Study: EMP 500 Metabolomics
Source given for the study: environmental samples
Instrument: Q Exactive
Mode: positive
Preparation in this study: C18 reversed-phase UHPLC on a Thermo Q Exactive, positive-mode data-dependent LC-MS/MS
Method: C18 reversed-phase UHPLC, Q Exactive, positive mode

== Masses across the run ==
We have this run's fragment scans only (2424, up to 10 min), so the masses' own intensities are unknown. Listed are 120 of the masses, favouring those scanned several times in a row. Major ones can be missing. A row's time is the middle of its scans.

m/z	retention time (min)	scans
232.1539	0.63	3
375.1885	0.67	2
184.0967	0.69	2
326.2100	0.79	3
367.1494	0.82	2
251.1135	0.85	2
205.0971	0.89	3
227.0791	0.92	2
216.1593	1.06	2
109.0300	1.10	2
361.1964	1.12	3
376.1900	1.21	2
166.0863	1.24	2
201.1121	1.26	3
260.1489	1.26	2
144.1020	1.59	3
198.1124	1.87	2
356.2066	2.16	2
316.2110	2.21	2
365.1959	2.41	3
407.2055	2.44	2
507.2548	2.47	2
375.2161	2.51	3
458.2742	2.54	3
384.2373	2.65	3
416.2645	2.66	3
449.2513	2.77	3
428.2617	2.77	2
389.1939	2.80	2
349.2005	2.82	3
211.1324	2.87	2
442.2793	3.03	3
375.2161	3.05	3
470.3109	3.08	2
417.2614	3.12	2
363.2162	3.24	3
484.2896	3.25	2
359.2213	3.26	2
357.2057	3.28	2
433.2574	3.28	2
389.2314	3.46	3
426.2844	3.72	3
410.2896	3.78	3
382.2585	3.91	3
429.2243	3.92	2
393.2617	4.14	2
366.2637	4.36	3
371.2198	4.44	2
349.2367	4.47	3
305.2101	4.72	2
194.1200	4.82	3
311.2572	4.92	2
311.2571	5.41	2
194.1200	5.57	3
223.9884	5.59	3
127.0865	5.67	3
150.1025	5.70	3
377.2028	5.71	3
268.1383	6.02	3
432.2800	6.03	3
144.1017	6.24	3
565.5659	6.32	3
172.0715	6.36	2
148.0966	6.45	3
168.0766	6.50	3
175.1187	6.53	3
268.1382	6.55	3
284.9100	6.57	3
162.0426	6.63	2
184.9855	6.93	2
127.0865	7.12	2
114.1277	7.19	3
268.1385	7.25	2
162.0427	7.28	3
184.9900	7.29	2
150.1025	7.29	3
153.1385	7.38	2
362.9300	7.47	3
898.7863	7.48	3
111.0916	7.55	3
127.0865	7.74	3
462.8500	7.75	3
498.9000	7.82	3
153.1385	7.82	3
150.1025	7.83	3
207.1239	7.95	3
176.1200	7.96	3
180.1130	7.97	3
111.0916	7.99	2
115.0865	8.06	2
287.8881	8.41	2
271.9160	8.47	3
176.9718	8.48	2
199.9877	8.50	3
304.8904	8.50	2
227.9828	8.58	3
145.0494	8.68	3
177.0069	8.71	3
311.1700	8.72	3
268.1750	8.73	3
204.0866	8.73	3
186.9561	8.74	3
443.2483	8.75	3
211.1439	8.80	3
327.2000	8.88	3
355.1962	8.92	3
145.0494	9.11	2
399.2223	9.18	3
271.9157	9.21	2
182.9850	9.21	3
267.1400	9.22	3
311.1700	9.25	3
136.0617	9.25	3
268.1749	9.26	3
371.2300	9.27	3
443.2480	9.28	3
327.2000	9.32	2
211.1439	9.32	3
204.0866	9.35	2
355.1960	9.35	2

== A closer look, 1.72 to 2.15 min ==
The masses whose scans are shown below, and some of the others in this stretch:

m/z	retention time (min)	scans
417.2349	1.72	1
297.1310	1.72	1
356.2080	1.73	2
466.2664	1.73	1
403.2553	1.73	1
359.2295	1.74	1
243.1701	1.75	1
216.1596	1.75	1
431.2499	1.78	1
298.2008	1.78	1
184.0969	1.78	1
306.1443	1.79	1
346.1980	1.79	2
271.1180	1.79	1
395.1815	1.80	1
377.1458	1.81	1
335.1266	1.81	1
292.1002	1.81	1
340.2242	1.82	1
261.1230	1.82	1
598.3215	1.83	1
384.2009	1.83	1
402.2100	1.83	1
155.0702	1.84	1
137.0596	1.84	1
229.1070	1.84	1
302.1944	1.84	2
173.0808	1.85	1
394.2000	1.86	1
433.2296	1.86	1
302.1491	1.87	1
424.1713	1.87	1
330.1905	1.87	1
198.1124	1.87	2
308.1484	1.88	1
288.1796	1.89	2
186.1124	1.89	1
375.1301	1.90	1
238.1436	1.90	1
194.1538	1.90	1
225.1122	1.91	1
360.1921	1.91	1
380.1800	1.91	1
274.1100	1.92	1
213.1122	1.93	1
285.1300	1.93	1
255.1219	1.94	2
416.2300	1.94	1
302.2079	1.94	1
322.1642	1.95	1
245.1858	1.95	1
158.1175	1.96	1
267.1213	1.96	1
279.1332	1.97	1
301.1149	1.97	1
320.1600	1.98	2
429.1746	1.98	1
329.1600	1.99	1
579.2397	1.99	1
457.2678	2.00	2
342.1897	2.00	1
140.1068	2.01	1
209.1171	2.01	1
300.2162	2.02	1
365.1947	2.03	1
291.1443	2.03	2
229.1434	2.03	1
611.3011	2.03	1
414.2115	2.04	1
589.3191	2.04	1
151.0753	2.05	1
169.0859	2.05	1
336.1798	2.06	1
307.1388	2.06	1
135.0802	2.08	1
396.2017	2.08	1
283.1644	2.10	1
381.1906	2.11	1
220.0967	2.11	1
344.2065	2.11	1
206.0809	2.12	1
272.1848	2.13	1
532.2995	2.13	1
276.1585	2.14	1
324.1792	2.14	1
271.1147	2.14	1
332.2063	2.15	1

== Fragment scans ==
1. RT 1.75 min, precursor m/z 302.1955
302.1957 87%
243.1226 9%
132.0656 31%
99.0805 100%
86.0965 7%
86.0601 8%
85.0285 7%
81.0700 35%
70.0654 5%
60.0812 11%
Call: Likely formula C15H27NO5 ([M+H]+, ion C15H28NO5+). (p = 0.72).
Candidates for C15H27NO5 [M+H]+, with the chance of each:
CC1CCCC(CC(=O)OC(CC(=O)[O-])C[N+](C)(C)C)O1 (in silico) 0.12
not listed 0.88
Peaks:
60.0812: C3H10N+
70.0654: C4H8N+
81.0700: C6H9+
85.0285: C4H5O2+
86.0601: C4H8NO+
86.0965: C5H12N+
99.0805: C6H11O+
132.0656: C5H10NO3+
243.1226: C12H19O5+ (loss of C3H9N)
302.1957: C15H28NO5+ (precursor)

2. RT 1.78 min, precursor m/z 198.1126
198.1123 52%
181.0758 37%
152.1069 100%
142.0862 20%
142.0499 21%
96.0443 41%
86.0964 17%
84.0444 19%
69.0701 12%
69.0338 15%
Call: The ion is C10H16NO3+. (p = 0.98).
Peaks:
69.0338: C4H5O+
69.0701: C5H9+
84.0444: C4H6NO+
86.0964: C5H12N+
96.0443: C5H6NO+
142.0499: C6H8NO3+ (loss of C4H8)
142.0862: C7H12NO2+ (loss of C3H4O)
152.1069: C9H14NO+ (loss of CH2O2)
198.1123: C10H16NO3+ (precursor)

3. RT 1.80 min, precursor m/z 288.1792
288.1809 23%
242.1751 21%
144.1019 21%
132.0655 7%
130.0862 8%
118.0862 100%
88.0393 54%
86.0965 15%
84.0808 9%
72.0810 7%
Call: Likely formula C14H25NO5 ([M+H]+, ion C14H26NO5+). (p = 0.78). Likely class: Carboxylic acids and derivatives.
Candidates for C14H25NO5 [M+H]+, with the chance of each:
2-[(8-methoxy-8-oxooctanoyl)amino]-3-methylbutanoic acid, COC(=O)CCCCCCC(=O)NC(C(=O)O)C(C)C 0.08
CC(C)C(NC(=O)CCCCCCCC(=O)O)C(=O)O (in silico) 0.04
not listed 0.88
Peaks:
72.0810: C4H10N+
84.0808: C5H10N+
86.0965: C5H12N+
88.0393: C3H6NO2+
118.0862: C5H12NO2+
130.0862: C6H12NO2+
132.0655: C5H10NO3+
144.1019: C7H14NO2+
242.1751: C13H24NO3+ (loss of CH2O2)
288.1809: C14H26NO5+ (precursor)

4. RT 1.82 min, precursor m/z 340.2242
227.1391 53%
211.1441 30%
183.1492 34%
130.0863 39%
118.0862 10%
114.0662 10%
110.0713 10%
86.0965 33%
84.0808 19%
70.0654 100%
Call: Likely formula C17H29N3O4 ([M+H]+, ion C17H30N3O4+). (p = 0.92).
Peaks:
70.0654: C4H8N+
84.0808: C5H10N+
86.0965: C5H12N+
110.0713: C5H8N3+
114.0662: C4H8N3O+
118.0862: C5H12NO2+
130.0863: C6H12NO2+
183.1492: C10H19N2O+
211.1441: C11H19N2O2+
227.1391: C11H19N2O3+

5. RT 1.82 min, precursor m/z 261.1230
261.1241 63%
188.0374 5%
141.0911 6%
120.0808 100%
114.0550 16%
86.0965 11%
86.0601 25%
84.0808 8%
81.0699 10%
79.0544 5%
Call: Likely formula C14H16N2O3 ([M+H]+, ion C14H17N2O3+). (p = 0.94). Likely class: Carboxylic acids and derivatives.
Candidates for C14H16N2O3 [M+H]+, with the chance of each:
cyclo(Phe-4-Hyp), O=C1C(Cc2ccccc2)N=C(O)C2CC(O)CN12 0.34
cyclo(-L-Phe-D-6-Hyp), O=C1C(Cc2ccccc2)N=C(O)C2(O)CCCN12 0.24
not listed 0.42
Peaks:
79.0544: C6H7+
81.0699: C6H9+
84.0808: C5H10N+
86.0601: C4H8NO+
86.0965: C5H12N+
114.0550: C5H8NO2+
120.0808: C8H10N+
141.0911: C8H13O2+
261.1241: C14H17N2O3+ (precursor)

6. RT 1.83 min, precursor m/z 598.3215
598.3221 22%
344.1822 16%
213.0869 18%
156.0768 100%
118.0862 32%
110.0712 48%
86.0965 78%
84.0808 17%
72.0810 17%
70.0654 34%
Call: Likely formula C26H43N7O9 ([M+H]+, ion C26H44N7O9+). (p = 0.90).
Peaks:
70.0654: C4H8N+
72.0810: C4H10N+
84.0808: C5H10N+
86.0965: C5H12N+
110.0712: C5H8N3+
118.0862: C5H12NO2+
156.0768: C6H10N3O2+
213.0869: C9H13N2O4+
598.3221: C26H44N7O9+ (precursor)

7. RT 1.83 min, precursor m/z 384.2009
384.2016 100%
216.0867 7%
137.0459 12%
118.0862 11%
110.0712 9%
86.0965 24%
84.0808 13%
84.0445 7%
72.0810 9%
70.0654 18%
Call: By mass alone: 118.0862 C5H12NO2+, 110.0712 C5H8N3+, 86.0965 C5H12N+, 84.0808 C5H10N+, 84.0445 C4H6NO+, 72.0810 C4H10N+, 70.0654 C4H8N+. Often a marker: 110.0712 (histidine immonium), 84.0808 (lysine or pipecolate immonium), 84.0445 (glutamate or glutamine fragment); isomers are possible.

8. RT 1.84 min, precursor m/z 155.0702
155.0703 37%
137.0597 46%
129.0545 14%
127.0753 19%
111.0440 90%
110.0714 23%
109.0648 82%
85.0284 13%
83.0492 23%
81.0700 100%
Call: The ion is C8H11O3+. (p = 1.00).
Peaks:
81.0700: C6H9+ (loss of C2H2O3)
83.0492: C5H7O+ (loss of C3H4O2)
85.0284: C4H5O2+ (loss of C4H6O)
109.0648: C7H9O+ (loss of CH2O2)
111.0440: C6H7O2+ (loss of C2H4O)
127.0753: C7H11O2+ (loss of CO)
129.0545: C6H9O3+ (loss of C2H2)
137.0597: C8H9O2+ (loss of H2O)
155.0703: C8H11O3+ (precursor)

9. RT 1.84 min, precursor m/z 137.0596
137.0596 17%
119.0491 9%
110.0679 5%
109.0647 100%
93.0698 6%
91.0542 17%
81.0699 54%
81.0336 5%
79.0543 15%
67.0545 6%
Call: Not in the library, but it fragments like 4-Methylcatechol (Cc1ccc(O)c(O)c1) offset by +12.0000 = +C. Formula C8H8O2, [M+H]+.
Peaks:
67.0545: C5H7+ (loss of C3H2O2)
79.0543: C6H7+ (loss of C2H2O2)
81.0336: C5H5O+ (loss of C3H4O)
81.0699: C6H9+ (loss of C2O2)
91.0542: C7H7+ (loss of CH2O2)
93.0698: C7H9+ (loss of CO2)
109.0647: C7H9O+ (loss of CO)
119.0491: C8H7O+ (loss of H2O)
137.0596: C8H9O2+ (precursor)

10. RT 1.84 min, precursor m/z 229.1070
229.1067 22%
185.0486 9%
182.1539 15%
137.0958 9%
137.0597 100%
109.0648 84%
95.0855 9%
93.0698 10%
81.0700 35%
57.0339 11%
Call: Likely formula C11H16O5 ([M+H]+, ion C11H17O5+). (p = 0.81).
Peaks:
57.0339: C3H5O+
81.0700: C6H9+
93.0698: C7H9+
95.0855: C7H11+
109.0648: C7H9O+
137.0597: C8H9O2+ (loss of C3H8O3)
137.0958: C9H13O+ (loss of C2H4O4)
229.1067: C11H17O5+ (precursor)

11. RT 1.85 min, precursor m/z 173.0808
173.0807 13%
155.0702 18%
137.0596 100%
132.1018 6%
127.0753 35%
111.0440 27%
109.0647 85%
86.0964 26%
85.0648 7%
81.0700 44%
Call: Formula C8H12O4 ([M+H]+), rings plus double bonds: 3. No structure assigned.
Peaks:
81.0700: C6H9+ (loss of C2H4O4)
85.0648: C5H9O+ (loss of C3H4O3)
109.0647: C7H9O+ (loss of CH2O2 + H2O)
111.0440: C6H7O2+ (loss of C2H6O2)
127.0753: C7H11O2+ (loss of CH2O2)
137.0596: C8H9O2+ (loss of 2 H2O)
155.0702: C8H11O3+ (loss of H2O)
173.0807: C8H13O4+ (precursor)

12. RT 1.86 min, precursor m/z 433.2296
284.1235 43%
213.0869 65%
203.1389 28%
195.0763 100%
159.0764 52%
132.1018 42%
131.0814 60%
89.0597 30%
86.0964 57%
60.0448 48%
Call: By mass alone: 159.0764 C6H11N2O3+, 131.0814 C5H11N2O2+, 89.0597 C4H9O2+, 86.0964 C5H12N+, 60.0448 C2H6NO+. Often a marker: 89.0597 (polyethylene glycol unit), 86.0964 (leucine or isoleucine immonium); isomers are possible.

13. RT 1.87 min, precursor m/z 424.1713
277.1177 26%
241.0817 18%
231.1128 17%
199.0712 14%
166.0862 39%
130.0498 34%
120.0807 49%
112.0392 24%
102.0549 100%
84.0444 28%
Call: Likely formula C19H25N3O8 ([M+H]+, ion C19H26N3O8+). (p = 0.95).
Candidates for C19H25N3O8 [M+H]+, with the chance of each:
Glu-Glu-Phe, NC(CCC(=O)O)C(=O)NC(CCC(=O)O)C(=O)NC(Cc1ccccc1)C(=O)O 0.23
Glu-Phe-Glu, NC(CCC(=O)O)C(=O)NC(Cc1ccccc1)C(=O)NC(CCC(=O)O)C(=O)O 0.06
not listed 0.71
Peaks:
84.0444: C4H6NO+
102.0549: C4H8NO2+
112.0392: C5H6NO2+
120.0807: C8H10N+
130.0498: C5H8NO3+
166.0862: C9H12NO2+
199.0712: C8H11N2O4+
231.1128: C13H15N2O2+
241.0817: C10H13N2O5+
277.1177: C14H17N2O4+

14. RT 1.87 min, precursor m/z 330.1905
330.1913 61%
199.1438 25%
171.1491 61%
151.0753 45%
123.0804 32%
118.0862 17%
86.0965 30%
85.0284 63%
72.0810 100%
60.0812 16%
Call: acylcarnitine; CAR 9:2;O2; C16H27NO6; [M+H]+.
Peaks:
60.0812: C3H10N+
72.0810: C4H10N+
85.0284: C4H5O2+
86.0965: C5H12N+
118.0862: C5H12NO2+
123.0804: C8H11O+
151.0753: C9H11O2+
330.1913: C16H28NO6+ (precursor)

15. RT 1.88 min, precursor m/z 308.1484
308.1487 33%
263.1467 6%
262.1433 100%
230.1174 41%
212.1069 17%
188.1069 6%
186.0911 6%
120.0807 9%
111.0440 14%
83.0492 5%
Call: Likely formula C16H21NO5 ([M+H]+, ion C16H22NO5+). (p = 0.74).
Peaks:
83.0492: C5H7O+
111.0440: C6H7O2+
120.0807: C8H10N+
186.0911: C12H12NO+
188.1069: C12H14NO+
212.1069: C14H14NO+
230.1174: C14H16NO2+ (loss of C2H6O3)
262.1433: C15H20NO3+ (loss of CH2O2)
308.1487: C16H22NO5+ (precursor)

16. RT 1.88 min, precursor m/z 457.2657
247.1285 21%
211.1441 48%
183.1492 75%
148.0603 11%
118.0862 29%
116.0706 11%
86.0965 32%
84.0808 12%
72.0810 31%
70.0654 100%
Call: Likely formula C21H36N4O7 ([M+H]+, ion C21H37N4O7+). (p = 0.96).
Candidates for C21H36N4O7 [M+H]+, with the chance of each:
CC(C)CC(NC(=O)C1CCCN1)C(=O)NC(CCC(=O)O)C(=O)NC(C(=O)O)C(C)C (in silico) 0.09
CCC(C)C(NC(=O)C1CCCN1)C(=O)NC(CCC(=O)O)C(=O)NC(C(=O)O)C(C)C (in silico) 0.05
not listed 0.86
Peaks:
70.0654: C4H8N+
72.0810: C4H10N+
84.0808: C5H10N+
86.0965: C5H12N+
116.0706: C5H10NO2+
118.0862: C5H12NO2+
148.0603: C5H10NO4+
183.1492: C10H19N2O+
211.1441: C11H19N2O2+
247.1285: C10H19N2O5+

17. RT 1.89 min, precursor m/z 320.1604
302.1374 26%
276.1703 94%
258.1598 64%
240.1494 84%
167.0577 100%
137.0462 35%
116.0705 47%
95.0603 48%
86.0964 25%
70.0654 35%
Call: Mass differences fit CO2 to 276.1703. Tentative formulas, best first: C16H22N3O4+, score 0.52. If right, neutral C16H21N3O4, [M+H]+. Assuming C16H22N3O4+: fragment formulas: 276.1703 C15H22N3O2+, 258.1598 C15H20N3O+, 240.1494 C15H18N3+, 116.0705 C5H10NO2+, 95.0603 C5H7N2+, 86.0964 C5H12N+, 70.0654 C4H8N+.

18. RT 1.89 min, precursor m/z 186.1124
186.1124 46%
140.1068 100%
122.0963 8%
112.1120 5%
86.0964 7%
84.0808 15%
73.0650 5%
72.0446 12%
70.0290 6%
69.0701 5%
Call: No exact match. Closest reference: 2-methyl-2-(piperidin-1-yl)propanoic acid, CC(C)(C(=O)O)N1CCCCC1 ([M+H]+ 172.1332), shifted by +13.9793 (+O -H2). That gives C9H15NO3 ([M+H]+). The formula is firmer than the structure.
Peaks:
69.0701: C5H9+
70.0290: C3H4NO+
72.0446: C3H6NO+
84.0808: C5H10N+
86.0964: C5H12N+
140.1068: C8H14NO+ (loss of CH2O2)
186.1124: C9H16NO3+ (precursor)

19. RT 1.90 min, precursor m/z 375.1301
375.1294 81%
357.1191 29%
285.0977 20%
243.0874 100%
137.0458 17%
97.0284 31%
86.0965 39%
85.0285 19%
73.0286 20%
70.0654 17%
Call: Likely formula C17H18N4O6 ([M+H]+, ion C17H19N4O6+). (p = 0.92). Likely class: Pteridines and derivatives.
Peaks:
70.0654: C4H8N+
73.0286: C3H5O2+
85.0285: C4H5O2+
86.0965: C5H12N+
97.0284: C5H5O2+
137.0458: C5H5N4O+
243.0874: C12H11N4O2+
285.0977: C14H13N4O3+ (loss of C3H6O3)
357.1191: C17H17N4O5+ (loss of H2O)
375.1294: C17H19N4O6+ (precursor)

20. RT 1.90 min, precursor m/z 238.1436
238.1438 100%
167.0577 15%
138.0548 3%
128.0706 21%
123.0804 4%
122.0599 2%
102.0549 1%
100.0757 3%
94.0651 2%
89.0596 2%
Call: Likely formula C13H19NO3 ([M+H]+, ion C13H20NO3+). (p = 0.73).
Peaks:
94.0651: C6H8N+
100.0757: C5H10NO+
102.0549: C4H8NO2+
122.0599: C7H8NO+
123.0804: C8H11O+
128.0706: C6H10NO2+
138.0548: C7H8NO2+
167.0577: C8H9NO3+•
238.1438: C13H20NO3+ (precursor)

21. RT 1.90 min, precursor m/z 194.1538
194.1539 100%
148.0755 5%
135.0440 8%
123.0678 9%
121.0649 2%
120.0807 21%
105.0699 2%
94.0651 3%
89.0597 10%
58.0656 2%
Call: Likely formula C12H19NO ([M+H]+, ion C12H20NO+). (p = 0.81).
Peaks:
58.0656: C3H8N+
94.0651: C6H8N+
105.0699: C8H9+ (loss of C4H11NO)
120.0807: C8H10N+ (loss of C4H10O)
121.0649: C8H9O+ (loss of C4H11N)
123.0678: C7H9NO+•
194.1539: C12H20NO+ (precursor)

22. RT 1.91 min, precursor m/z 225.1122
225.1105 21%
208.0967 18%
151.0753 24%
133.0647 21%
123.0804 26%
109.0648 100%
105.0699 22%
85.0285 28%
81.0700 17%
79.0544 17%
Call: The ion is C12H17O4+. (p = 0.99).
Peaks:
79.0544: C6H7+
81.0700: C6H9+
85.0285: C4H5O2+
105.0699: C8H9+
109.0648: C7H9O+
123.0804: C8H11O+
133.0647: C9H9O+ (loss of C3H8O3)
151.0753: C9H11O2+ (loss of C3H6O2)
225.1105: C12H17O4+ (precursor)

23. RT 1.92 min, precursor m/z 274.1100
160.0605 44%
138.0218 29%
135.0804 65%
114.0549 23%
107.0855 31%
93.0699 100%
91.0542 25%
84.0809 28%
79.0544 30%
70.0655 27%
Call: Tentative composition C12H20NO4S+. (p = 0.61).
Peaks:
70.0655: C4H8N+
79.0544: C6H7+
84.0809: C5H10N+
91.0542: C7H7+
93.0699: C7H9+
107.0855: C8H11+
114.0549: C5H8NO2+
135.0804: C9H11O+
138.0218: C3H8NO3S+
160.0605: C6H10NO4+

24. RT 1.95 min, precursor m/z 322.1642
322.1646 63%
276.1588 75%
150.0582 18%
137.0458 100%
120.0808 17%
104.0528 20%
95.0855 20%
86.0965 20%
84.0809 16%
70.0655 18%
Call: Tentative composition C17H24NO5+. (p = 0.56).
Peaks:
70.0655: C4H8N+
84.0809: C5H10N+
86.0965: C5H12N+
95.0855: C7H11+
120.0808: C8H10N+
276.1588: C16H22NO3+ (loss of CH2O2)
322.1646: C17H24NO5+ (precursor)

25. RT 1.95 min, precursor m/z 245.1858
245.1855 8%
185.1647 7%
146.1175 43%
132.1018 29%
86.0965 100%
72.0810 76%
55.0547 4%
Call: Likely formula C12H24N2O3 ([M+H]+, ion C12H25N2O3+). (p = 0.99). Likely class: Carboxylic acids and derivatives.
Peaks:
55.0547: C4H7+
72.0810: C4H10N+
86.0965: C5H12N+
132.1018: C6H14NO2+
146.1175: C7H16NO2+ (loss of C5H9NO)
185.1647: C10H21N2O+ (loss of C2H4O2)
245.1855: C12H25N2O3+ (precursor)

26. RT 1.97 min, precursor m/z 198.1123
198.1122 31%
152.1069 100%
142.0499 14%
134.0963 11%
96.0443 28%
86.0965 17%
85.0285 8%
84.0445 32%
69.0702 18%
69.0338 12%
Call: The ion is C10H16NO3+. (p = 0.98).
Peaks:
69.0338: C4H5O+
69.0702: C5H9+
84.0445: C4H6NO+
85.0285: C4H5O2+
86.0965: C5H12N+
96.0443: C5H6NO+
134.0963: C9H12N+ (loss of CH2O2 + H2O)
142.0499: C6H8NO3+ (loss of C4H8)
152.1069: C9H14NO+ (loss of CH2O2)
198.1122: C10H16NO3+ (precursor)

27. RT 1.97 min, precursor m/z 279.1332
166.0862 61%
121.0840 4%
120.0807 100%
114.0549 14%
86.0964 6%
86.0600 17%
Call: [M+H]+ of C14H18N2O4; probably 2-(2-acetamidopropanoylamino)-3-phenylpropanoic acid, CC(=O)NC(C)C(=O)NC(Cc1ccccc1)C(=O)O or a near isomer. (p = 0.74). Likely class: Carboxylic acids and derivatives.
Peaks:
86.0600: C4H8NO+
86.0964: C5H12N+
114.0549: C5H8NO2+
120.0807: C8H10N+
166.0862: C9H12NO2+

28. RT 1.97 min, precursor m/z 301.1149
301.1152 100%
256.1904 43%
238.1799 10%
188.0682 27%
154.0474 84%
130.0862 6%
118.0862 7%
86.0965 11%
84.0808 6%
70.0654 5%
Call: Appears at about the same time as scan 27, and the two masses fit one molecule, C14H18N2O4, as [M+H]+ there and [M+Na]+ here. That would make the ion C14H18N2NaO4+.
Candidates for C14H18N2O4 [M+Na]+, with the chance of each:
2-(2-acetamidopropanoylamino)-3-phenylpropanoic acid, CC(=O)NC(C)C(=O)NC(Cc1ccccc1)C(=O)O 0.31
not listed 0.69
Peaks:
70.0654: C4H8N+
84.0808: C5H10N+
86.0965: C5H12N+
118.0862: C5H12NO2+
130.0862: C6H12NO2+
154.0474: C5H9NNaO3+
188.0682: C9H11NNaO2+
301.1152: C14H18N2NaO4+ (precursor)

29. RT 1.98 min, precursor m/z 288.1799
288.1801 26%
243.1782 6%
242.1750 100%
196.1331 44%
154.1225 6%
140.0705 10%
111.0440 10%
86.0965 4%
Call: Likely formula C14H25NO5 ([M+H]+, ion C14H26NO5+). (p = 0.98). Likely class: Carboxylic acids and derivatives.
Peaks:
86.0965: C5H12N+
111.0440: C6H7O2+
140.0705: C7H10NO2+
154.1225: C9H16NO+
196.1331: C11H18NO2+ (loss of C3H8O3)
242.1750: C13H24NO3+ (loss of CH2O2)
288.1801: C14H26NO5+ (precursor)

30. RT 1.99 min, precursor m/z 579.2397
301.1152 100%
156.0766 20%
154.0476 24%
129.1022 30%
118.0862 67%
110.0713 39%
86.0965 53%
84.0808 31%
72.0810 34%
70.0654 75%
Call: Comes out with scan 27, and together they fit one molecule, C14H18N2O4, as [M+H]+ there and [2M+Na]+ here. Tentatively 2-(2-acetamidopropanoylamino)-3-phenylpropanoic acid, CC(=O)NC(C)C(=O)NC(Cc1ccccc1)C(=O)O or a related isomer (C14H18N2O4, [2M+Na]+). This ion alone may not settle the call. (p = 0.56).
Peaks:
70.0654: C4H8N+
72.0810: C4H10N+
84.0808: C5H10N+
86.0965: C5H12N+
110.0713: C5H8N3+
118.0862: C5H12NO2+
129.1022: C6H13N2O+
154.0476: C5H9NNaO3+
156.0766: C6H10N3O2+

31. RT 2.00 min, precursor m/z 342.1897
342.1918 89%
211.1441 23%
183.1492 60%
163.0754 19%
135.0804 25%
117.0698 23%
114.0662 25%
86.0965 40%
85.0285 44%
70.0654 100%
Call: Level 3: CAR 10:3;O2 | C17H27NO6 | [M+H]+.
Peaks:
70.0654: C4H8N+
85.0285: C4H5O2+
86.0965: C5H12N+
117.0698: C9H9+
135.0804: C9H11O+
163.0754: C10H11O2+
342.1918: C17H28NO6+ (precursor)

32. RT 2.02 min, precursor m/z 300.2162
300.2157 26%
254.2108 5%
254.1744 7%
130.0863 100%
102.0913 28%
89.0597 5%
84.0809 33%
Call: The ion is C16H30NO4+. (p = 0.98). Likely class: Carboxylic acids and derivatives.
Peaks:
84.0809: C5H10N+
102.0913: C5H12NO+
130.0863: C6H12NO2+
254.1744: C14H24NO3+ (loss of C2H6O)
254.2108: C15H28NO2+ (loss of CH2O2)
300.2157: C16H30NO4+ (precursor)

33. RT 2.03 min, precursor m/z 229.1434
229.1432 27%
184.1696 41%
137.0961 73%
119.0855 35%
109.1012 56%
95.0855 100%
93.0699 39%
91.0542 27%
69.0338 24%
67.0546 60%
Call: Likely formula C12H20O4 ([M+H]+, ion C12H21O4+). (p = 0.94).
Peaks:
67.0546: C5H7+
69.0338: C4H5O+
91.0542: C7H7+
93.0699: C7H9+
95.0855: C7H11+
109.1012: C8H13+
119.0855: C9H11+
137.0961: C9H13O+ (loss of C3H8O3)
229.1432: C12H21O4+ (precursor)

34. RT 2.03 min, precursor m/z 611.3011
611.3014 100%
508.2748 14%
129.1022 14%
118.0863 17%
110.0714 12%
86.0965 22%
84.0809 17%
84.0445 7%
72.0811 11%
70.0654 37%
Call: Tentative composition C27H43N6O10+. This ion alone may not settle the call. (p = 0.58).
Peaks:
70.0654: C4H8N+
72.0811: C4H10N+
84.0445: C4H6NO+
84.0809: C5H10N+
86.0965: C5H12N+
110.0714: C5H8N3+
118.0863: C5H12NO2+
129.1022: C6H13N2O+
508.2748: C24H38N5O7+
611.3014: C27H43N6O10+ (precursor)

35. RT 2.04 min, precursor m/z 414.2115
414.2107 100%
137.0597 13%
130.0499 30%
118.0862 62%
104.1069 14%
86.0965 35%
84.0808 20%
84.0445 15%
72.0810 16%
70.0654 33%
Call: Tentative composition C20H32NO8+. (p = 0.74).
Peaks:
70.0654: C4H8N+
72.0810: C4H10N+
84.0445: C4H6NO+
84.0808: C5H10N+
86.0965: C5H12N+
104.1069: C5H14NO+
118.0862: C5H12NO2+
130.0499: C5H8NO3+
137.0597: C8H9O2+
414.2107: C20H32NO8+ (precursor)

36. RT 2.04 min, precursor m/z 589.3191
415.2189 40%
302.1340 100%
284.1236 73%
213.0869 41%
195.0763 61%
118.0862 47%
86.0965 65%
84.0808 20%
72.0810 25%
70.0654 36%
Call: By mass alone: 118.0862 C5H12NO2+, 86.0965 C5H12N+, 84.0808 C5H10N+, 72.0810 C4H10N+, 70.0654 C4H8N+. Often a marker: 84.0808 (lysine or pipecolate immonium), 70.0654 (proline immonium); isomers are possible.

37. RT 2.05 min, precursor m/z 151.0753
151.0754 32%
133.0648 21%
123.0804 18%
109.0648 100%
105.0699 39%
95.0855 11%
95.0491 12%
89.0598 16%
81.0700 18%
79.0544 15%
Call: The ion is C9H11O2+. (p = 1.00).
Peaks:
79.0544: C6H7+ (loss of C3H4O2)
81.0700: C6H9+ (loss of C3H2O2)
95.0491: C6H7O+ (loss of C3H4O)
95.0855: C7H11+ (loss of C2O2)
105.0699: C8H9+ (loss of CH2O2)
109.0648: C7H9O+ (loss of C2H2O)
123.0804: C8H11O+ (loss of CO)
133.0648: C9H9O+ (loss of H2O)
151.0754: C9H11O2+ (precursor)

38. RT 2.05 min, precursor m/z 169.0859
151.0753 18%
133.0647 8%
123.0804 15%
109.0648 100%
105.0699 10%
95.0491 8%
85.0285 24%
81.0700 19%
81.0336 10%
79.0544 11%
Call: Likely formula C9H12O3 ([M+H]+, ion C9H13O3+). (p = 0.82).
Peaks:
79.0544: C6H7+ (loss of C3H6O3)
81.0336: C5H5O+ (loss of C4H8O2)
81.0700: C6H9+ (loss of C3H4O3)
85.0285: C4H5O2+ (loss of C5H8O)
95.0491: C6H7O+ (loss of C3H6O2)
105.0699: C8H9+ (loss of CH2O2 + H2O)
109.0648: C7H9O+ (loss of C2H4O2)
123.0804: C8H11O+ (loss of CH2O2)
133.0647: C9H9O+ (loss of 2 H2O)
151.0753: C9H11O2+ (loss of H2O)

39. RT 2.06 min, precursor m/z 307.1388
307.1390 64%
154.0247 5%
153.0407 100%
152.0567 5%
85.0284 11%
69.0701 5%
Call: Tentative composition C13H23O8+. This spectrum alone may not be enough to confirm it.

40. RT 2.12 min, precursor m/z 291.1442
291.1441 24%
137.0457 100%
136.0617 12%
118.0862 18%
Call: Tentative composition C14H19N4O3+. This spectrum alone may not be enough to confirm it. (p = 0.59).
Candidates for C14H18N4O3 [M+H]+, with the chance of each:
N=C(N)NCC(O)CC(=O)NC(=O)C=Cc1ccccc1 (in silico) 0.11
not listed 0.89
Peaks:
118.0862: C5H12NO2+
137.0457: C5H5N4O+
291.1441: C14H19N4O3+ (precursor)

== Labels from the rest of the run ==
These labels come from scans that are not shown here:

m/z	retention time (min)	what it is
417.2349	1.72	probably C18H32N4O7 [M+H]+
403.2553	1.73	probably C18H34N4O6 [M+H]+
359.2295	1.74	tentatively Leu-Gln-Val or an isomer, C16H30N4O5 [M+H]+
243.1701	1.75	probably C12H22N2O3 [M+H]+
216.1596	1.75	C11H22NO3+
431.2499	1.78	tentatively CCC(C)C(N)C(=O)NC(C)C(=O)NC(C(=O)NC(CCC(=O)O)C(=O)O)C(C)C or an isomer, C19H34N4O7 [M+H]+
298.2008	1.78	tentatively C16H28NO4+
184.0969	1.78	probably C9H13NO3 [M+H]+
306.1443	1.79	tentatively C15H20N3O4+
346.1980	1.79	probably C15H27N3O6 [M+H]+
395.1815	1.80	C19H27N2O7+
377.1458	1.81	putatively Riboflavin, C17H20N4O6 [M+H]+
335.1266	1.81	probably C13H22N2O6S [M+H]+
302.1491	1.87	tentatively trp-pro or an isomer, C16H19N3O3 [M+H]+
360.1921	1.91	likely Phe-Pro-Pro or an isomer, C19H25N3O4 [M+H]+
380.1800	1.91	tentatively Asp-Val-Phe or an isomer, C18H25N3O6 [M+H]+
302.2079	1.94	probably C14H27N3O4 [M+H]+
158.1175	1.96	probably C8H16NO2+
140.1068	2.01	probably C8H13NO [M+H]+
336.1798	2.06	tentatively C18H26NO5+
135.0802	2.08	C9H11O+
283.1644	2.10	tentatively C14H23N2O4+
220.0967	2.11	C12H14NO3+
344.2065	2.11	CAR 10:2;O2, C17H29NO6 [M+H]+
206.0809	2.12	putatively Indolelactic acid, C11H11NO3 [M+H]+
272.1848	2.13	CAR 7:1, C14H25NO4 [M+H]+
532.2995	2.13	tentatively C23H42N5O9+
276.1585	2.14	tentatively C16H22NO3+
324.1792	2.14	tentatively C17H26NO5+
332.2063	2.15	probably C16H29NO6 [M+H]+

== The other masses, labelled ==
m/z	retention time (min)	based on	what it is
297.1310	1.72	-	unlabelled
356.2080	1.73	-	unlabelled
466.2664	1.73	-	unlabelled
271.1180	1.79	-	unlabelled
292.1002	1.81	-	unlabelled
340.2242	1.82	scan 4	probably C17H29N3O4 [M+H]+
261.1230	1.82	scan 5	probably C14H16N2O3 [M+H]+
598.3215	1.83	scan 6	probably C26H43N7O9 [M+H]+
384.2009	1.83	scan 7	unlabelled
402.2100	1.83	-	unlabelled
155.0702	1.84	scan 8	C8H11O3+
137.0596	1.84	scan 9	probably C8H8O2 [M+H]+
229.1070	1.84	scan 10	probably C11H16O5 [M+H]+
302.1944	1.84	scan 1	probably C15H27NO5 [M+H]+
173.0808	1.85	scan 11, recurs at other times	probably C8H12O4 [M+H]+ (perhaps background, or a peak's tail)
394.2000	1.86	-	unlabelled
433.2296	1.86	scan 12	unlabelled
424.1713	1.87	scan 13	probably C19H25N3O8 [M+H]+
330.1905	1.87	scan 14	CAR 9:2;O2, C16H27NO6 [M+H]+
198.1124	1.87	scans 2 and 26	C10H16NO3+
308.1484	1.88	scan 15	probably C16H21NO5 [M+H]+
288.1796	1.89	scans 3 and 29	probably C14H25NO5 [M+H]+
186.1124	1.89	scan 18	probably C9H15NO3 [M+H]+
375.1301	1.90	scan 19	probably C17H18N4O6 [M+H]+
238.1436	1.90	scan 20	probably C13H19NO3 [M+H]+
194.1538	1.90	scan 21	probably C12H19NO [M+H]+
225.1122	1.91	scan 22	C12H17O4+
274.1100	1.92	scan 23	tentatively C12H20NO4S+
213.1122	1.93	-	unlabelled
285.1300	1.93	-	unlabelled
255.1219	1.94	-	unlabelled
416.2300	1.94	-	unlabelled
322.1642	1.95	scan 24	tentatively C17H24NO5+
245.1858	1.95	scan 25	probably C12H24N2O3 [M+H]+
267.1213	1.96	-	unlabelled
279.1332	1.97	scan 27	likely 2-(2-acetamidopropanoylamino)-3-phenylpropanoic acid or an isomer, C14H18N2O4 [M+H]+
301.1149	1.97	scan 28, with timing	probably [M+Na]+ of the molecule that gives 279.1332 (C14H18N2O4)
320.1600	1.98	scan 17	unlabelled
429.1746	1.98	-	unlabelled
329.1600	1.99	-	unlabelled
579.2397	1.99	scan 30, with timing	probably [2M+Na]+ of the molecule that gives 279.1332 (C14H18N2O4)
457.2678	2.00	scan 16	probably C21H36N4O7 [M+H]+
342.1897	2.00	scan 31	CAR 10:3;O2, C17H27NO6 [M+H]+
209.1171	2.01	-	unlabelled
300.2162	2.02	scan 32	C16H30NO4+
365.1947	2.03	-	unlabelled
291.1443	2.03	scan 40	tentatively C14H19N4O3+
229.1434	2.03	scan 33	probably C12H20O4 [M+H]+
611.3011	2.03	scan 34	tentatively C27H43N6O10+
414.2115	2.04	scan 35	tentatively C20H32NO8+
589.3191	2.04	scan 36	unlabelled
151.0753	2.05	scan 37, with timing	probably [M+H-H2O]+ of the molecule that gives 169.0859 (C9H12O3)
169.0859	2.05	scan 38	probably C9H12O3 [M+H]+
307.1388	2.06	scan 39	tentatively C13H23O8+
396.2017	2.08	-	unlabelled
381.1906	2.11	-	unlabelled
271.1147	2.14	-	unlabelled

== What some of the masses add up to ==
- At 1.97 min, 3 masses probably come from one molecule, likely 2-(2-acetamidopropanoylamino)-3-phenylpropanoic acid or an isomer (C14H18N2O4): 279.1332 [M+H]+, 301.1149 [M+Na]+ and 579.2397 [2M+Na]+.
- At 2.05 min, 2 masses probably come from one molecule, C9H12O3: 169.0859 [M+H]+ and 151.0753 [M+H-H2O]+.